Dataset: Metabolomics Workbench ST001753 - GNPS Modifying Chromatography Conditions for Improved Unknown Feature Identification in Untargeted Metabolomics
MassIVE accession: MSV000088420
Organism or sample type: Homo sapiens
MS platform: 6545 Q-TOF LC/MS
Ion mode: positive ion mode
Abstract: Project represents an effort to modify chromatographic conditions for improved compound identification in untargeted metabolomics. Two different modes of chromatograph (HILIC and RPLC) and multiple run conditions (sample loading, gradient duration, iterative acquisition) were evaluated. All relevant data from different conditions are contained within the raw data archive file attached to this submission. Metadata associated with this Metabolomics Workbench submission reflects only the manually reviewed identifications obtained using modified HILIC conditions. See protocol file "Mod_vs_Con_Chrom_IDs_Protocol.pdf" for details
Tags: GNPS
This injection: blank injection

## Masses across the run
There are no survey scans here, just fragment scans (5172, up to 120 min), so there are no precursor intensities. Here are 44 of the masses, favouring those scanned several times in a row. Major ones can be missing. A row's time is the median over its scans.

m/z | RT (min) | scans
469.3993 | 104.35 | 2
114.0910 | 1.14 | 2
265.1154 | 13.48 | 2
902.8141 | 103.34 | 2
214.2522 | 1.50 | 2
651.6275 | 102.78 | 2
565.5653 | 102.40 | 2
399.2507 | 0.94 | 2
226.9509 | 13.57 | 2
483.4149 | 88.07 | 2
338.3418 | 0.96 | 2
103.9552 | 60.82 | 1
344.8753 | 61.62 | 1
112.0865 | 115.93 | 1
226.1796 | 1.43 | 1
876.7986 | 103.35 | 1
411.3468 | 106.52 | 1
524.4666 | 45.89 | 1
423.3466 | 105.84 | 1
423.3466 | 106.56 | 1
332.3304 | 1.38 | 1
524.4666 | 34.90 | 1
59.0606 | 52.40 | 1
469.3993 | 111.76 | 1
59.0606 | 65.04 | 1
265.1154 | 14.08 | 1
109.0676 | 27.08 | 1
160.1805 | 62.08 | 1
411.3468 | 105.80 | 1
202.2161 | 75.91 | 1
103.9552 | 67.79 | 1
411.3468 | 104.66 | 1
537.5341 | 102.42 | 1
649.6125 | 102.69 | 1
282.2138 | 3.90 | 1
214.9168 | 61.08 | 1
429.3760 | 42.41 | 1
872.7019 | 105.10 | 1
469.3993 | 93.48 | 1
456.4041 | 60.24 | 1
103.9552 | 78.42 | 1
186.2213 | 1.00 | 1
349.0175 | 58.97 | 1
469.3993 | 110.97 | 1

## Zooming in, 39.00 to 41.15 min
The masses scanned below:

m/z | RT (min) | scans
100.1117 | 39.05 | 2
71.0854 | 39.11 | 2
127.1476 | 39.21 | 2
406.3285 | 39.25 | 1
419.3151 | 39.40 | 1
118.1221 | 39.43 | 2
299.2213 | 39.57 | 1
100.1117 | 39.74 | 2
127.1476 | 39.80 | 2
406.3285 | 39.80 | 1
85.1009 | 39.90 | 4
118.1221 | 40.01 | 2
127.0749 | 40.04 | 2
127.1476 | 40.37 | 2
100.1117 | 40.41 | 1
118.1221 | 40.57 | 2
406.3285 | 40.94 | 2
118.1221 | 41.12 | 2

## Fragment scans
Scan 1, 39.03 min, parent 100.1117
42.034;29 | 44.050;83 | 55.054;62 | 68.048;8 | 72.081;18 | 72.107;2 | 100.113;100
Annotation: Neutral losses: C2H4 to 72.081, C2H7N to 55.054, C4H8 to 44.050. Assigned ions: 72.081 C4H10N+, 55.054 C4H7+, 44.050 C2H6N+, 42.034 C2H4N+. C6H14N+; most likely C6H13N as [M+H]+. No structure assigned. (p = 0.87)

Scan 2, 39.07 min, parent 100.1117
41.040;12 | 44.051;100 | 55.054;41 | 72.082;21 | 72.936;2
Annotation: Neutral losses: C2H7N to 55.054. Ion formula probably C6H14N+. This spectrum alone may not be enough to confirm it.

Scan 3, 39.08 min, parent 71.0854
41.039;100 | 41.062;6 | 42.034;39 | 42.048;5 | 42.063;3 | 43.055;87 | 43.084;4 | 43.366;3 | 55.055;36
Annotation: Neutral losses: C2H4 to 43.055. Composition C5H11+; not identified further. This scan alone may not settle the call. (p = 0.97)

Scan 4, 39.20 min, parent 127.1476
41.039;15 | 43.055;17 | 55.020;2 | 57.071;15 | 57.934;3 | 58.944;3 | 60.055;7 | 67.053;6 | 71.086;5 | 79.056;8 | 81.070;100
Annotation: Peaks explained: 57.071 C4H9+, 43.055 C3H7+, 41.039 C3H5+. Composition C9H19+; not identified further. Some main peaks are unassigned, so the spectrum may be mixed.

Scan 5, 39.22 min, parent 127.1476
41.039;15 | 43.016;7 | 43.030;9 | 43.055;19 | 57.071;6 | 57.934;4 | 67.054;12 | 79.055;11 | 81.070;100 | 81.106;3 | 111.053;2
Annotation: Composition C9H19+; not identified further. Some main peaks are unassigned, so the spectrum may be mixed.

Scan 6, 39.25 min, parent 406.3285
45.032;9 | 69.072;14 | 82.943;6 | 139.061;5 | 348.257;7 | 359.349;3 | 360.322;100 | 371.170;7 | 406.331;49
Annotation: Neutral losses: CH2O2 to 360.322. Candidate ion formulas, none certain: C20H44N3O5+ 0.11. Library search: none.

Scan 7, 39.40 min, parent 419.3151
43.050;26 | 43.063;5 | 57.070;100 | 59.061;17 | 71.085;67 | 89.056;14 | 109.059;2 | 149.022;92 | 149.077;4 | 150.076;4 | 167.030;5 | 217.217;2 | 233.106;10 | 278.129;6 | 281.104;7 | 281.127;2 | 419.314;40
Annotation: Ion formula probably C26H43O4+. This spectrum alone may not be enough to confirm it. (p = 0.68)

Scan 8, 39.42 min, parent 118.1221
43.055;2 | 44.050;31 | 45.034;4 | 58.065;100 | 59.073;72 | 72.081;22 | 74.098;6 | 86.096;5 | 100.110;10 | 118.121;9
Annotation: Neutral losses: C2H6O to 72.081. Peaks explained: 72.081 C4H10N+, 58.065 C3H8N+, 44.050 C2H6N+. Likely N,N-Diethylethanolamine, CCN(CC)CCO (C6H15NO, [M+H]+). (p = 0.80).
Possible structures for C6H15NO [M+H]+ (probability): 0.80 N,N-Diethylethanolamine, CCN(CC)CCO; 0.20 other

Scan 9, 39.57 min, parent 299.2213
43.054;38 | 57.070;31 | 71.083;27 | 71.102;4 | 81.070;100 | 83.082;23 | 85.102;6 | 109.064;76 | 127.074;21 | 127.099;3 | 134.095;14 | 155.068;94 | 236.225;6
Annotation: Ion formula probably C17H31O4+. This spectrum alone may not be enough to confirm it. (p = 0.68)

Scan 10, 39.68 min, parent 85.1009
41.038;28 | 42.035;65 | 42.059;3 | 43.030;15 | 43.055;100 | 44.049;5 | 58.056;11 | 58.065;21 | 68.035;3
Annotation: Neutral losses: C3H6 to 43.055. Composition C6H13+; not identified further. This scan alone may not settle the call. (p = 0.98)

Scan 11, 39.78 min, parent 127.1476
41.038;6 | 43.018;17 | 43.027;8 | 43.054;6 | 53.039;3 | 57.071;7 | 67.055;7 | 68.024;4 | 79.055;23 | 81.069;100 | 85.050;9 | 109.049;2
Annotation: Assigned ions: 57.071 C4H9+, 41.038 C3H5+. Composition C9H19+; not identified further. Some main peaks are unassigned, so the spectrum may be mixed.

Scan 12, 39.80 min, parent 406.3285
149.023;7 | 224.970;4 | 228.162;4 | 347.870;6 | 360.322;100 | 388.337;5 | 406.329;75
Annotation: Neutral losses: CH2O2 to 360.322. Candidate ion formulas, none certain: C20H44N3O5+ 0.21. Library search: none.

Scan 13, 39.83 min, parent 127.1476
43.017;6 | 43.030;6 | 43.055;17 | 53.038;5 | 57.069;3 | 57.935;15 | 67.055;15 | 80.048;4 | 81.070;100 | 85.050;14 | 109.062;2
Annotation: Composition C9H19+; not identified further. Some main peaks are unassigned, so the spectrum may be mixed.

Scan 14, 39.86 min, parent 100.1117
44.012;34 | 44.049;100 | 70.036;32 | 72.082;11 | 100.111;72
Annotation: Neutral losses: C2H4 to 72.082, C4H8 to 44.049. Peaks explained: 72.082 C4H10N+, 44.049 C2H6N+. C6H14N+; most likely C6H13N as [M+H]+. No structure assigned. (p = 0.89).
Possible structures (probability): 0.09 1,1,2-trimethylazetidin-1-ium, CC1CC[N+]1(C)C as [M]+; 0.06 N-ethylpyrrolidine, CCN1CCCC1 as [M+H]+; 0.06 2-ethyl-2,3-dimethylaziridine, CCC1(C)NC1C as [M+H]+; 0.79 other

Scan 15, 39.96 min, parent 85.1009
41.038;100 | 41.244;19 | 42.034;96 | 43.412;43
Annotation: Composition C6H13+; not identified further. Some main peaks are unassigned, so the spectrum may be mixed.

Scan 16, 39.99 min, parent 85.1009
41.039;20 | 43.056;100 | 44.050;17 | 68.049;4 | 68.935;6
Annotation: Composition C6H13+; not identified further. This scan alone may not settle the call.

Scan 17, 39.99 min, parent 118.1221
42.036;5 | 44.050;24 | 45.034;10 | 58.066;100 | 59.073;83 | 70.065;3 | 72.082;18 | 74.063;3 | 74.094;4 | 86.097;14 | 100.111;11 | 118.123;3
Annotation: Neutral losses: H2O to 100.111, C2H6O to 72.082. Likely N,N-Diethylethanolamine, CCN(CC)CCO (C6H15NO, [M+H]+). (p = 0.79). Class: Organonitrogen compounds.
Possible structures for C6H15NO [M+H]+ (probability): 0.79 N,N-Diethylethanolamine, CCN(CC)CCO; 0.21 other

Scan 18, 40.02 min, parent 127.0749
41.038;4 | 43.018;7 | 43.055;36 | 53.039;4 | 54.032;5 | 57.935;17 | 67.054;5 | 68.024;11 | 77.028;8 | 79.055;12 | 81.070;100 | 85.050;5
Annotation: Neutral losses: CH2O2 to 81.070. C7H11O2+; most likely C7H10O2 as [M+H]+. No structure assigned. (p = 0.88)

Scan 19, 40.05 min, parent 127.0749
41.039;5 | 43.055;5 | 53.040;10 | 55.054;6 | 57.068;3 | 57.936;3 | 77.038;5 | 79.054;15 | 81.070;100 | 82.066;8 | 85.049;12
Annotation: Neutral losses: CH2O2 to 81.070. C7H11O2+; most likely C7H10O2 as [M+H]+. No structure assigned. (p = 0.89)

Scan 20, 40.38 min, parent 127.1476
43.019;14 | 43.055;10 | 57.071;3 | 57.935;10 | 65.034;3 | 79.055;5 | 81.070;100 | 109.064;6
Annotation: Ion formula probably C9H19+. This spectrum alone may not be enough to confirm it. Some main peaks are unassigned, so the spectrum may be mixed.

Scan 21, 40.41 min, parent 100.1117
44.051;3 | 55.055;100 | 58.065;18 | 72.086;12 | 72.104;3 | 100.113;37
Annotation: Neutral losses: C3H6 to 58.065, C2H7N to 55.055. C6H14N+; most likely C6H13N as [M+H]+. No structure assigned. (p = 0.77).
Possible structures for C6H13N [M+H]+ (probability): 0.13 Hexamethyleneimine, C1CCCNCC1; 0.08 1-ethyl-2-methylcyclopropan-1-amine, CCC1(N)CC1C; 0.06 2-ethylbut-3-en-1-amine, C=CC(CC)CN; 0.04 2,4-dimethylcyclobutan-1-amine, CC1CC(C)C1N; 0.04 [CH2-][NH+](C)CC1CC1; 0.65 other

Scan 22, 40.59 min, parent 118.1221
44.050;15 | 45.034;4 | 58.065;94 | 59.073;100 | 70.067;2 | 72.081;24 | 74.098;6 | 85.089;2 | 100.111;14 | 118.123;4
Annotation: Neutral losses: H2O to 100.111, C2H6O to 72.081. Likely N,N-Diethylethanolamine, CCN(CC)CCO (C6H15NO, [M+H]+). (p = 0.80). Class: Organonitrogen compounds.
Possible structures for C6H15NO [M+H]+ (probability): 0.80 N,N-Diethylethanolamine, CCN(CC)CCO; 0.20 other

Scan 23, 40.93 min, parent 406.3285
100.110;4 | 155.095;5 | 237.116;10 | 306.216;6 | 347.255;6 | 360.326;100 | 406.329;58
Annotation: Ion formula probably C23H45NNaO3+. Another ion of the same compound would help confirm this. (p = 0.63)

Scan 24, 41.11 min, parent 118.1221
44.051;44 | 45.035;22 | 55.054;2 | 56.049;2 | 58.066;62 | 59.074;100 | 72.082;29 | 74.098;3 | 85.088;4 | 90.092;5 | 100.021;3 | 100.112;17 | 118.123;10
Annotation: Neutral losses: H2O to 100.112. Likely N,N-Diethylethanolamine, CCN(CC)CCO (C6H15NO, [M+H]+). (p = 0.80). Class: Organonitrogen compounds.
Possible structures for C6H15NO [M+H]+ (probability): 0.80 N,N-Diethylethanolamine, CCN(CC)CCO; 0.20 other

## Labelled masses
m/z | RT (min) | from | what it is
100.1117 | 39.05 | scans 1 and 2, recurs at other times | probably C6H13N [M+H]+ (perhaps background, or a peak's tail)
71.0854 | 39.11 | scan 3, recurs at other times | probably C5H11+ (perhaps background, or a peak's tail)
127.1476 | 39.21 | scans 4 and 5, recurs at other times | probably C9H19+ (the spectrum may be mixed) (perhaps background, or a peak's tail)
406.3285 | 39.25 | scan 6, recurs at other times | unassigned (perhaps background, or a peak's tail)
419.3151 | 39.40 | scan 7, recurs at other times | tentatively C26H43O4+ (perhaps background, or a peak's tail)
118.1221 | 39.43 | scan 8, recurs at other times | likely N,N-Diethylethanolamine, C6H15NO [M+H]+, usually a lab contaminant (perhaps background, or a peak's tail)
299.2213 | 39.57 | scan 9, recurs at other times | tentatively C17H31O4+ (perhaps background, or a peak's tail)
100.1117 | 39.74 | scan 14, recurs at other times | probably C6H13N [M+H]+ (perhaps background, or a peak's tail)
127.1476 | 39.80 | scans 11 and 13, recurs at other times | probably C9H19+ (the spectrum may be mixed) (perhaps background, or a peak's tail)
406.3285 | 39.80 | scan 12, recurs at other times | unassigned (perhaps background, or a peak's tail)
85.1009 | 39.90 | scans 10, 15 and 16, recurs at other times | probably C6H13+ (perhaps background, or a peak's tail)
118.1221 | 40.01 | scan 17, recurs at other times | likely N,N-Diethylethanolamine, C6H15NO [M+H]+, usually a lab contaminant (perhaps background, or a peak's tail)
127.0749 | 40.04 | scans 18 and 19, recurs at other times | probably C7H10O2 [M+H]+ (perhaps background, or a peak's tail)
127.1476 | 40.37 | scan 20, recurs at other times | tentatively C9H19+ (the spectrum may be mixed) (perhaps background, or a peak's tail)
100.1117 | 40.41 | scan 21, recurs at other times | probably C6H13N [M+H]+ (perhaps background, or a peak's tail)
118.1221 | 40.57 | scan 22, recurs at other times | likely N,N-Diethylethanolamine, C6H15NO [M+H]+, usually a lab contaminant (perhaps background, or a peak's tail)
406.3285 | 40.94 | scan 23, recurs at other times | tentatively C23H45NNaO3+ (perhaps background, or a peak's tail)
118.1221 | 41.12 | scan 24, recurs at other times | likely N,N-Diethylethanolamine, C6H15NO [M+H]+, usually a lab contaminant (perhaps background, or a peak's tail)